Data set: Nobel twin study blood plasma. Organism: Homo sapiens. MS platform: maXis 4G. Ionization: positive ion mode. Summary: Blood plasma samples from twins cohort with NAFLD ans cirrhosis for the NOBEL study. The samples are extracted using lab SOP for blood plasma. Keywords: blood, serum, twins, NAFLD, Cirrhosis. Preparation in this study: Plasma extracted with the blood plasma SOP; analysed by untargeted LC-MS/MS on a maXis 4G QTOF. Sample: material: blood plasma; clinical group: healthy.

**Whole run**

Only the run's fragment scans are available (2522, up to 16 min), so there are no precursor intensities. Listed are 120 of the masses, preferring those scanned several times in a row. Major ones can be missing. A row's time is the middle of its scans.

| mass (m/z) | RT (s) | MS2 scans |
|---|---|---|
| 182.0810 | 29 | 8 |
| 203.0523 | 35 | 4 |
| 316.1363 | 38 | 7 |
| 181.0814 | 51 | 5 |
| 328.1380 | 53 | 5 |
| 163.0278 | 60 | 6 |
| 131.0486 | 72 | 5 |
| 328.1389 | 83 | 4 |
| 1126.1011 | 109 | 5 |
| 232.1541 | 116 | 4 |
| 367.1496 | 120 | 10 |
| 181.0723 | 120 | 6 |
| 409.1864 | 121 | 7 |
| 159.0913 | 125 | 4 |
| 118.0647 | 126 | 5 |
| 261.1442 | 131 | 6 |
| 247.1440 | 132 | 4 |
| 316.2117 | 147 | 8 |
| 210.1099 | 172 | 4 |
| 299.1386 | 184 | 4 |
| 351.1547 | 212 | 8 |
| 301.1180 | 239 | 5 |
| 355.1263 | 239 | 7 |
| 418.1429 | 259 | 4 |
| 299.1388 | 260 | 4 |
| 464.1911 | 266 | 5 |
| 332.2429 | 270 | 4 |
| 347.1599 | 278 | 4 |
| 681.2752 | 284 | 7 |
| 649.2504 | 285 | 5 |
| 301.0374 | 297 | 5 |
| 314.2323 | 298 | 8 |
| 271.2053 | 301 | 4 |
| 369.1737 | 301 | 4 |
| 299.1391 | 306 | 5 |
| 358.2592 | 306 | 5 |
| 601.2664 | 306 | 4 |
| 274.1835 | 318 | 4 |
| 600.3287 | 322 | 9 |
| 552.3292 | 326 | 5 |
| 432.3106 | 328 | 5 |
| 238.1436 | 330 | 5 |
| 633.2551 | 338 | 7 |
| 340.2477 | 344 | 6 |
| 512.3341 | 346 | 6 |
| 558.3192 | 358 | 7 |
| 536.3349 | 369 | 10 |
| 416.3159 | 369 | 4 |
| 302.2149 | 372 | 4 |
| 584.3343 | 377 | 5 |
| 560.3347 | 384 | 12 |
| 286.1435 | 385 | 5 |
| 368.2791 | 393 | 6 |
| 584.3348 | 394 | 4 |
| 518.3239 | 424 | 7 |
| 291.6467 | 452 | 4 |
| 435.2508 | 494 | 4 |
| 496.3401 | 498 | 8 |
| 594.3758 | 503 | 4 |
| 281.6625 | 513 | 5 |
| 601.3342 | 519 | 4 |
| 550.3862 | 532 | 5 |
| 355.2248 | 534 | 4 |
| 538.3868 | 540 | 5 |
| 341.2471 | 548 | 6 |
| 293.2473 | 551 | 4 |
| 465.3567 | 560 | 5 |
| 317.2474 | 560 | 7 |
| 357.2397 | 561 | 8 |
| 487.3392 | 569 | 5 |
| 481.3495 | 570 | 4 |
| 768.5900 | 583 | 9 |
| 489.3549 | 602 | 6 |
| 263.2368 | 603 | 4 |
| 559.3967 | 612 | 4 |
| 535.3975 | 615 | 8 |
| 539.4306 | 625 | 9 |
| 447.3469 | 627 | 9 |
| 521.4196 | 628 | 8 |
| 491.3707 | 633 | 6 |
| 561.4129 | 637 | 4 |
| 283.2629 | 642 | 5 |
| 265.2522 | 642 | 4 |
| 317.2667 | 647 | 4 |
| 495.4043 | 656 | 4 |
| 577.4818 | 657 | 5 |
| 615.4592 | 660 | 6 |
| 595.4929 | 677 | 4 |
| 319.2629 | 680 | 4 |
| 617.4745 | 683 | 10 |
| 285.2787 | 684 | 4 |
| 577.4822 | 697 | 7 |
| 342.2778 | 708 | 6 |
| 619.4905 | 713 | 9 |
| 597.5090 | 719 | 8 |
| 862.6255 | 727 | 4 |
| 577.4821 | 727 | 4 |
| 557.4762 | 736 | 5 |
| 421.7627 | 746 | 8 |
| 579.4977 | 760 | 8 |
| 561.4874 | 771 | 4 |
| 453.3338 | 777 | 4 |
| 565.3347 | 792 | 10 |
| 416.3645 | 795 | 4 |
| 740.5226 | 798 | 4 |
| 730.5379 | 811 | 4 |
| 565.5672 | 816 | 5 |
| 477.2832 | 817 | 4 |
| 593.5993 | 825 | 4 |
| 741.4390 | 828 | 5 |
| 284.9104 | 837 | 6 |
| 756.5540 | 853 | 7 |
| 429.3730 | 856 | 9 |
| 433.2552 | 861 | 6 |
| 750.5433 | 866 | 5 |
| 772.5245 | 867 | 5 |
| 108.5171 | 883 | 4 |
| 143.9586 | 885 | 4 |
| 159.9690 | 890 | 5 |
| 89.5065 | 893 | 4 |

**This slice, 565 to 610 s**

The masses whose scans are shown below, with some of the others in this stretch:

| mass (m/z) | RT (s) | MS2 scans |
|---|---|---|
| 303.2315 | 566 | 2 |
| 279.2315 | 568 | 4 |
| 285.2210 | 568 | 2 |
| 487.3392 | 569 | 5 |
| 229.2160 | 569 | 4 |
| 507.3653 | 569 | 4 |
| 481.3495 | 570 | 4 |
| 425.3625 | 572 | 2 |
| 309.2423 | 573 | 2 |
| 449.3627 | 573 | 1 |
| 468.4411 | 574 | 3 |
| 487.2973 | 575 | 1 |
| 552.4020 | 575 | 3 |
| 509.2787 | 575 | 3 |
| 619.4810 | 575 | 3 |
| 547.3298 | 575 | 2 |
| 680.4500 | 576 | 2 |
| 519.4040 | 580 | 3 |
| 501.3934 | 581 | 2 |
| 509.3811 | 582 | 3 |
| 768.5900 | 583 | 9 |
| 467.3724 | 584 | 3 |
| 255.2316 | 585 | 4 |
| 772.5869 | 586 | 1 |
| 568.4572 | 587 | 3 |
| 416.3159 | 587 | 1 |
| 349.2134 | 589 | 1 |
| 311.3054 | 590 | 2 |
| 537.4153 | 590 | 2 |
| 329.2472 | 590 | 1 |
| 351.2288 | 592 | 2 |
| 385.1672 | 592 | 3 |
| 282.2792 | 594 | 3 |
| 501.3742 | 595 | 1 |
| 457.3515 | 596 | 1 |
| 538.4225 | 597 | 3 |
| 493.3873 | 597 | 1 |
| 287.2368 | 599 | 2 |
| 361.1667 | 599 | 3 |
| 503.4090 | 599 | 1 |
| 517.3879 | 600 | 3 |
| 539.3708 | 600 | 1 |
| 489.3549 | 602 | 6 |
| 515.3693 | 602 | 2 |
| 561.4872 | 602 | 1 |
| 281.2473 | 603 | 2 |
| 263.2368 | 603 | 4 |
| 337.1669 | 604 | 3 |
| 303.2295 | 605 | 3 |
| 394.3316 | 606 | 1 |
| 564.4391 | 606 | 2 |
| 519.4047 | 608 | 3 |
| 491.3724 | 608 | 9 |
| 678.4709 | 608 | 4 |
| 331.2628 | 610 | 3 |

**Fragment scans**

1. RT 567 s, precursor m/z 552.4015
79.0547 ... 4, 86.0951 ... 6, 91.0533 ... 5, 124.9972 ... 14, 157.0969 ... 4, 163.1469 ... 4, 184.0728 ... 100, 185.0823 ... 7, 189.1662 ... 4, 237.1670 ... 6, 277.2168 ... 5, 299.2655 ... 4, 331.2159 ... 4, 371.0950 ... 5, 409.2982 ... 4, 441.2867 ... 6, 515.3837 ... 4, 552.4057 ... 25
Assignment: Likely formula C28H58NO7P ([M+H]+, ion C28H59NO7P+). (p = 0.96). Class: Glycerophospholipids.
Peaks: 91.0533 C7H7+ | 163.1469 C12H19+ | 184.0728 C5H15NO4P+ | 552.4057 precursor

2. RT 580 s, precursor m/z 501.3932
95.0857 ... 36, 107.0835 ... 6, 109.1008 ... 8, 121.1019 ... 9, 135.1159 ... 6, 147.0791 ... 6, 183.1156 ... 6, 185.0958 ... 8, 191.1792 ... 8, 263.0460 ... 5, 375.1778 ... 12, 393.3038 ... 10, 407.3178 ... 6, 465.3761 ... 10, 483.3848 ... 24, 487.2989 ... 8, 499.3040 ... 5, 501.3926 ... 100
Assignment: Tentative composition C32H53O4+.

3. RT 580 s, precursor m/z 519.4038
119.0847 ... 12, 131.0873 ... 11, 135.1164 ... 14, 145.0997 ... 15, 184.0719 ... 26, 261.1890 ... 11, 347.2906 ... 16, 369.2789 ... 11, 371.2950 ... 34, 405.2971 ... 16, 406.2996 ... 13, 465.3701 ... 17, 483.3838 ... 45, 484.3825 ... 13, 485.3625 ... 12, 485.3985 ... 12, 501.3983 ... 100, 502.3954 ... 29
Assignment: Likely formula C32H54O5 ([M+H]+, ion C32H55O5+).

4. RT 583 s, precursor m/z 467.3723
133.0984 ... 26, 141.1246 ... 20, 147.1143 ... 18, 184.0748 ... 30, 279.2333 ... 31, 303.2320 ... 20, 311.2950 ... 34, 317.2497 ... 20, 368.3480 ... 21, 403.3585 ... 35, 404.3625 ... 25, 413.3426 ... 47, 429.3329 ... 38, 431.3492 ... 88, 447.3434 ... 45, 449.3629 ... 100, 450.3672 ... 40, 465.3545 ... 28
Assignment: No formula scored well. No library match.

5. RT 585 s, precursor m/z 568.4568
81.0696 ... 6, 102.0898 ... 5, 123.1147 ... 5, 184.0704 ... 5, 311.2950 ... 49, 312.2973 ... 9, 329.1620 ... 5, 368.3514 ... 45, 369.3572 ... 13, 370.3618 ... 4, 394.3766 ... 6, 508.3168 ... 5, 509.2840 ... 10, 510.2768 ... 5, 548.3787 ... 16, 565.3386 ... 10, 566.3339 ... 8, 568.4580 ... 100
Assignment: Tentative composition C33H62NO6+. This scan alone may not settle the call.

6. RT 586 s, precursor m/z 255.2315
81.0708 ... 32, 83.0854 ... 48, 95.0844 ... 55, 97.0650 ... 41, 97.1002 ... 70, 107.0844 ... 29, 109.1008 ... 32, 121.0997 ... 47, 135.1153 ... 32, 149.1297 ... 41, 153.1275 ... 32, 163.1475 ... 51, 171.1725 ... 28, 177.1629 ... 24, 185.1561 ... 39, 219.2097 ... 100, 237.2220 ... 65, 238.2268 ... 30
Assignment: Composition C16H31O2+; not identified further. This scan alone may not settle the call.

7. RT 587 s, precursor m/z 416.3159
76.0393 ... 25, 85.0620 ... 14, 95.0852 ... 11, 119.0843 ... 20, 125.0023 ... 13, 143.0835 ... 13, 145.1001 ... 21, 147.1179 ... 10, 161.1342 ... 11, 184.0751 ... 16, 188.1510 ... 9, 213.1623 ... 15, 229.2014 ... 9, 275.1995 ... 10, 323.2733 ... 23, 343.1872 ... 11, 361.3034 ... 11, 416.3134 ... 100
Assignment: Low-mass fragments fit 95.0852 C7H11+, 76.0393 C2H6NO2+. No formula scored well. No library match.

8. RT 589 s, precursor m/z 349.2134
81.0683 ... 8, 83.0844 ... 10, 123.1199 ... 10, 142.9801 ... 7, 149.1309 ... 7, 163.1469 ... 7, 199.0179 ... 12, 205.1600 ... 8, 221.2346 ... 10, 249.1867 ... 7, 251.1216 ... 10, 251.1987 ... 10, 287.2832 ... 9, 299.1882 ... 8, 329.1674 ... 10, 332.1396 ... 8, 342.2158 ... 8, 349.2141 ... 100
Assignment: Tentative composition C22H30NaO2+. Another ion of the same compound would help confirm this.

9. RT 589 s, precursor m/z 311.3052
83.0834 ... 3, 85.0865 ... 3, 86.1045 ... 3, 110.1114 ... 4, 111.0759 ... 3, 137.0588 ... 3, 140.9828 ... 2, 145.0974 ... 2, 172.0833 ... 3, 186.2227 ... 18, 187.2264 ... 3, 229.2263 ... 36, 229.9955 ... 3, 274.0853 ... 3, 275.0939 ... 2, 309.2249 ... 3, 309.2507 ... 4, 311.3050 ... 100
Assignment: Likely formula C19H38N2O ([M+H]+, ion C19H39N2O+). (p = 0.77).
Peaks: 229.2263 C13H29N2O+ (C6H10 lost) | 311.3050 precursor

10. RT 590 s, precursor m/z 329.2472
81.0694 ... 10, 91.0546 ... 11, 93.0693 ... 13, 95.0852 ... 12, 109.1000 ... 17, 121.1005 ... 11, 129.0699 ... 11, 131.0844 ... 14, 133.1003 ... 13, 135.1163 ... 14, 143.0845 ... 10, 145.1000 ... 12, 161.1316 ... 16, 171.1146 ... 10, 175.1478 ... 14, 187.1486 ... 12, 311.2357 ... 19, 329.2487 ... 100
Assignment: Mass differences fit H2O to 311.2357. Low-mass fragments fit 161.1316 C12H17+, 135.1163 C10H15+, 133.1003 C10H13+, 129.0699 C10H9+, 121.1005 C9H13+, 95.0852 C7H11+, 93.0693 C7H9+, 81.0694 C6H9+. No formula scored well. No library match.

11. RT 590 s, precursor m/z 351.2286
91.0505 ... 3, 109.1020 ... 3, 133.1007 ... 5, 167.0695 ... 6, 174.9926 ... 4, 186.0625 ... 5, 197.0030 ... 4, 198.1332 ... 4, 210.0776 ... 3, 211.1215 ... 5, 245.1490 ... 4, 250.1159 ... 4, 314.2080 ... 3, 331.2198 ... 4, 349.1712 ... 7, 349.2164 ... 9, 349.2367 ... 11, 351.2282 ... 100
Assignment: Tentative composition C20H27N6+. This scan alone may not settle the call.

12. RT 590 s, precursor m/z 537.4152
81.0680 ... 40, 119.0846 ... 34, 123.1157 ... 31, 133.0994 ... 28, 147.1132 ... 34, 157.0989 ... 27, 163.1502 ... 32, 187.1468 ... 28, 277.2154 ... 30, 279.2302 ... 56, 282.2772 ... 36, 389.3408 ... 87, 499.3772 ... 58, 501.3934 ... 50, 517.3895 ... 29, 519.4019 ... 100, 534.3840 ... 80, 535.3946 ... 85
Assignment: Tentative composition C32H57O6+.

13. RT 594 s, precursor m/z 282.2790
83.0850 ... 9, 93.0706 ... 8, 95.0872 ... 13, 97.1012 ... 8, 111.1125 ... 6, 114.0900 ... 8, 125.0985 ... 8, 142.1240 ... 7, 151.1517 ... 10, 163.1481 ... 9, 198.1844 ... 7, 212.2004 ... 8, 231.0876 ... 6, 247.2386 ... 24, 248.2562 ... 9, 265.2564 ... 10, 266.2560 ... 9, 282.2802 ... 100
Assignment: Low-mass fragments fit 97.1012 C7H13+, 83.0850 C6H11+. No formula scored well. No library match.

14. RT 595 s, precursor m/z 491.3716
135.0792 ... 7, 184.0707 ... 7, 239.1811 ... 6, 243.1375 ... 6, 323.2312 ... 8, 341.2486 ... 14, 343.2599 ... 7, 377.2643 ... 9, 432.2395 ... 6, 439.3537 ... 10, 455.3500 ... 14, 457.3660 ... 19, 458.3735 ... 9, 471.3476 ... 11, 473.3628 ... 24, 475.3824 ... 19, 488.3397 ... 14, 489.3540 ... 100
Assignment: Tentative composition C30H51O5+.

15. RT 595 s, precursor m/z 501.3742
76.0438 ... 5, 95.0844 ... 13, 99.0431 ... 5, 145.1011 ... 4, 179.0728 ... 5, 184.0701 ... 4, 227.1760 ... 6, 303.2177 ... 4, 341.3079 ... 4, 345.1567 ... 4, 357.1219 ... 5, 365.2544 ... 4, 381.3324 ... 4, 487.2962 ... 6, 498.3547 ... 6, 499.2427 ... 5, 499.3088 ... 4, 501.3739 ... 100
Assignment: Low-mass fragments fit 145.1011 C11H13+. No formula scored well. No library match.

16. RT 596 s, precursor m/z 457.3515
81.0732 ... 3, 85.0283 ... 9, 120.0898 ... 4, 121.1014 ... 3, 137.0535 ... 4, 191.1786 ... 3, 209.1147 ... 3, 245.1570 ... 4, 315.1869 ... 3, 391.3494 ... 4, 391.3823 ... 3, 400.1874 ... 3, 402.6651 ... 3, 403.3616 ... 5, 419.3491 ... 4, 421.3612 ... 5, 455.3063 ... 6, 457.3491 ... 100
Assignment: Tentative composition C26H49O6+.

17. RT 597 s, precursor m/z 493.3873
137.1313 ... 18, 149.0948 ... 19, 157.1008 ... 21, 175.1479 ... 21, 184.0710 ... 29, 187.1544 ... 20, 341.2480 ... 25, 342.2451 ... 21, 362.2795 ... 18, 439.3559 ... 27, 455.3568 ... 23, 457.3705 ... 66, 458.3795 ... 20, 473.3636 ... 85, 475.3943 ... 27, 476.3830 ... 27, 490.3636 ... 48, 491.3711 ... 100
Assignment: Composition C30H53O5+; not identified further. This scan alone may not settle the call.

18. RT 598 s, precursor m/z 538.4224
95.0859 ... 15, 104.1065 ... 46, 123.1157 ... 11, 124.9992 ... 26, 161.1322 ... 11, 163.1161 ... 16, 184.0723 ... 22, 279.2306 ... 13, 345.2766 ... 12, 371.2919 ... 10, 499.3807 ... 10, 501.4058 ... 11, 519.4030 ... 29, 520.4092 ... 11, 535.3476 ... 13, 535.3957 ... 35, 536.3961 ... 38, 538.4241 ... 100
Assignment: Likely formula C28H60NO6P ([M+H]+, ion C28H61NO6P+).

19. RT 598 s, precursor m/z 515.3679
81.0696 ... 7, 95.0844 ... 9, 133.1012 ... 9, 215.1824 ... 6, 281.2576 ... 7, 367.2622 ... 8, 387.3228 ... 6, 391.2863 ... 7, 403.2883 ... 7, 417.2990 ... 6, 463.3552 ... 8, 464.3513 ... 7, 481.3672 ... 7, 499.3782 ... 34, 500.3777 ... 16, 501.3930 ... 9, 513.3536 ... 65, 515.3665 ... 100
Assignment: Low-mass fragments fit 133.1012 C10H13+, 81.0696 C6H9+. No formula scored well. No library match.

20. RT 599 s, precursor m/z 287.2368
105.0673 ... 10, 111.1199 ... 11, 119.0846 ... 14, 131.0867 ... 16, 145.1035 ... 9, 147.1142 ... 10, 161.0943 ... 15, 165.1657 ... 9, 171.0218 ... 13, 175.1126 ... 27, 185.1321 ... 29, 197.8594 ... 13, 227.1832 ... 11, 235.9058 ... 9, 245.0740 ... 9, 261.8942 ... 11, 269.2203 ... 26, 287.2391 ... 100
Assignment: No formula scored well. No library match.

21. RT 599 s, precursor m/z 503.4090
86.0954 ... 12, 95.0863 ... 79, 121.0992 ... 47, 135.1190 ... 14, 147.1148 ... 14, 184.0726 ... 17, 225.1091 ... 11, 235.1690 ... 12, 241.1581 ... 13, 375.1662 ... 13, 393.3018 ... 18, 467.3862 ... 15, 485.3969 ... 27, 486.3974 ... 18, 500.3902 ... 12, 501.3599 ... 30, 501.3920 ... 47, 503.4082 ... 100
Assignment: Mass differences fit H2O to 485.3969, 2 H2O to 467.3862. No formula scored well. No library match.

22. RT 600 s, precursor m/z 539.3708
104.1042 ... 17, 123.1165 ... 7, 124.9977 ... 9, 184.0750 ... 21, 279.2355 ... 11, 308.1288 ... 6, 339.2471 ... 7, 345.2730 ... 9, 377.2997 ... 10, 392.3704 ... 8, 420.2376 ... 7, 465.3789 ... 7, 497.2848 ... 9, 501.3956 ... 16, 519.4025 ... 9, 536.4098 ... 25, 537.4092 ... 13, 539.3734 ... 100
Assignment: Low-mass fragments fit 123.1165 C9H15+. No formula scored well. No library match.

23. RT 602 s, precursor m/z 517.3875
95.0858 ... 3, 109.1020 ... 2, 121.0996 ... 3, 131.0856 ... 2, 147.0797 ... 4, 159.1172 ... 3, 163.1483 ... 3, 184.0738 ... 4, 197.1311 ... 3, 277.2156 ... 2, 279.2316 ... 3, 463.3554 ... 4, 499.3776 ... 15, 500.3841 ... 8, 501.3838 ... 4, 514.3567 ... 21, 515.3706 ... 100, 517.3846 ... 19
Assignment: Tentative composition C32H53O5+. This scan alone may not settle the call.

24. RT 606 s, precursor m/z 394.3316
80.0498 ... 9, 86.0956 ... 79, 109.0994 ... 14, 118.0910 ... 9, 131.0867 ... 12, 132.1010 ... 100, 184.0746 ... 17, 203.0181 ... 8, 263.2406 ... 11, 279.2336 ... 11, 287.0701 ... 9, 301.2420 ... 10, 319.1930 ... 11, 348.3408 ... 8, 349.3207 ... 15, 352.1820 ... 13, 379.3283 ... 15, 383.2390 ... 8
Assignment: Tentatively the lipid FA 18:2 amide of leucine (C24H43NO3, [M+H]+). (p = 0.58).
Peaks: 80.0498 C5H6N+ | 86.0956 C5H12N+ | 132.1010 C6H14NO2+

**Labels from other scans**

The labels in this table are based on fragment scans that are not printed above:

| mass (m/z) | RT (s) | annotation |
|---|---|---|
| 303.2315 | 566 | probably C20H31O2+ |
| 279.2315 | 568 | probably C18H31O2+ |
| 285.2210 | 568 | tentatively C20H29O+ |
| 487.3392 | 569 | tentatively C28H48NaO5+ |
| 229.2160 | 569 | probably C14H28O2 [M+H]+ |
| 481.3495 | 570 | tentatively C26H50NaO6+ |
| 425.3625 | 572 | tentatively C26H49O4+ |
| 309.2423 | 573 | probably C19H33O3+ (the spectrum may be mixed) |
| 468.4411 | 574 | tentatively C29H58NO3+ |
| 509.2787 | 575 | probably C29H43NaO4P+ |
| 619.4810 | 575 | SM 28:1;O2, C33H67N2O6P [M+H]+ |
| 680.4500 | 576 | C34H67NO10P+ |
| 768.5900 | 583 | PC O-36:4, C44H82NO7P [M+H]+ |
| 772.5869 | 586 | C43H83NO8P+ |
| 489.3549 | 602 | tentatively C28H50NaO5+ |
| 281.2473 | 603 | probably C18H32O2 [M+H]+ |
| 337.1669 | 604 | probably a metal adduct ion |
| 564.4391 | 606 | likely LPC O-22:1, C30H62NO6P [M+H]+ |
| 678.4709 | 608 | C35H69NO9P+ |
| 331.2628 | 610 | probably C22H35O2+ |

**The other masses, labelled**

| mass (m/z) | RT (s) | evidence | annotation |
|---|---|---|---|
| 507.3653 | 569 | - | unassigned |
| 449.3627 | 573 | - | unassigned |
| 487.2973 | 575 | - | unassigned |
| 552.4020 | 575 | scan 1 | probably C28H58NO7P [M+H]+ |
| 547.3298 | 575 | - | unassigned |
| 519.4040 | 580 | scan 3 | probably C32H54O5 [M+H]+ |
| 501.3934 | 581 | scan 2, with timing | probably [M+H-H2O]+ of the molecule that gives 519.4040 (C32H54O5) |
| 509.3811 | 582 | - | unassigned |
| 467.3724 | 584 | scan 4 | unassigned |
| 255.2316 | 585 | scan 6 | probably C16H31O2+ |
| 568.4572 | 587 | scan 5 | tentatively C33H62NO6+ |
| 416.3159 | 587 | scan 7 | unassigned |
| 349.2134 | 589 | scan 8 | tentatively C22H30NaO2+ |
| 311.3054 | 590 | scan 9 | probably C19H38N2O [M+H]+ |
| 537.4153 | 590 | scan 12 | tentatively C32H57O6+ |
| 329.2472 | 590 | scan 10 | unassigned |
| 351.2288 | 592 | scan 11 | tentatively C20H27N6+ |
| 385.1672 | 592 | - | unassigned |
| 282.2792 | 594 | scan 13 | unassigned |
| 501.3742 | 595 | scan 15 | unassigned |
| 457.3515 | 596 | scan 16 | tentatively C26H49O6+ |
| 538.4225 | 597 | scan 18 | probably C28H60NO6P [M+H]+ |
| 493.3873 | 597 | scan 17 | probably C30H53O5+ |
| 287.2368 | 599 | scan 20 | unassigned |
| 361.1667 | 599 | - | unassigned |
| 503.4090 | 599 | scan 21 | unassigned |
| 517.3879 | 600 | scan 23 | tentatively C32H53O5+ |
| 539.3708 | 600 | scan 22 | unassigned |
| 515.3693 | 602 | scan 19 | unassigned |
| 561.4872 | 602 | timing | probably [2M+H]+ of the molecule that gives 281.2473 (C18H32O2) |
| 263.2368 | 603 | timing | probably [M+H-H2O]+ of the molecule that gives 281.2473 (C18H32O2) |
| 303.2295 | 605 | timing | probably [M+Na]+ of the molecule that gives 281.2473 (C18H32O2) |
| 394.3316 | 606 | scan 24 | tentatively FA 18:2 amide of leucine, C24H43NO3 [M+H]+ |
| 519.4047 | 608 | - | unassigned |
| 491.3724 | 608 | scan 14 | tentatively C30H51O5+ |

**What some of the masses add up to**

- At 580 s, 2 masses probably come from one molecule, C32H54O5: 519.4040 [M+H]+ and 501.3934 [M+H-H2O]+.
- At 603 s, 4 masses probably come from one molecule, C18H32O2: 281.2473 [M+H]+, 303.2295 [M+Na]+, 263.2368 [M+H-H2O]+ and 561.4872 [2M+H]+.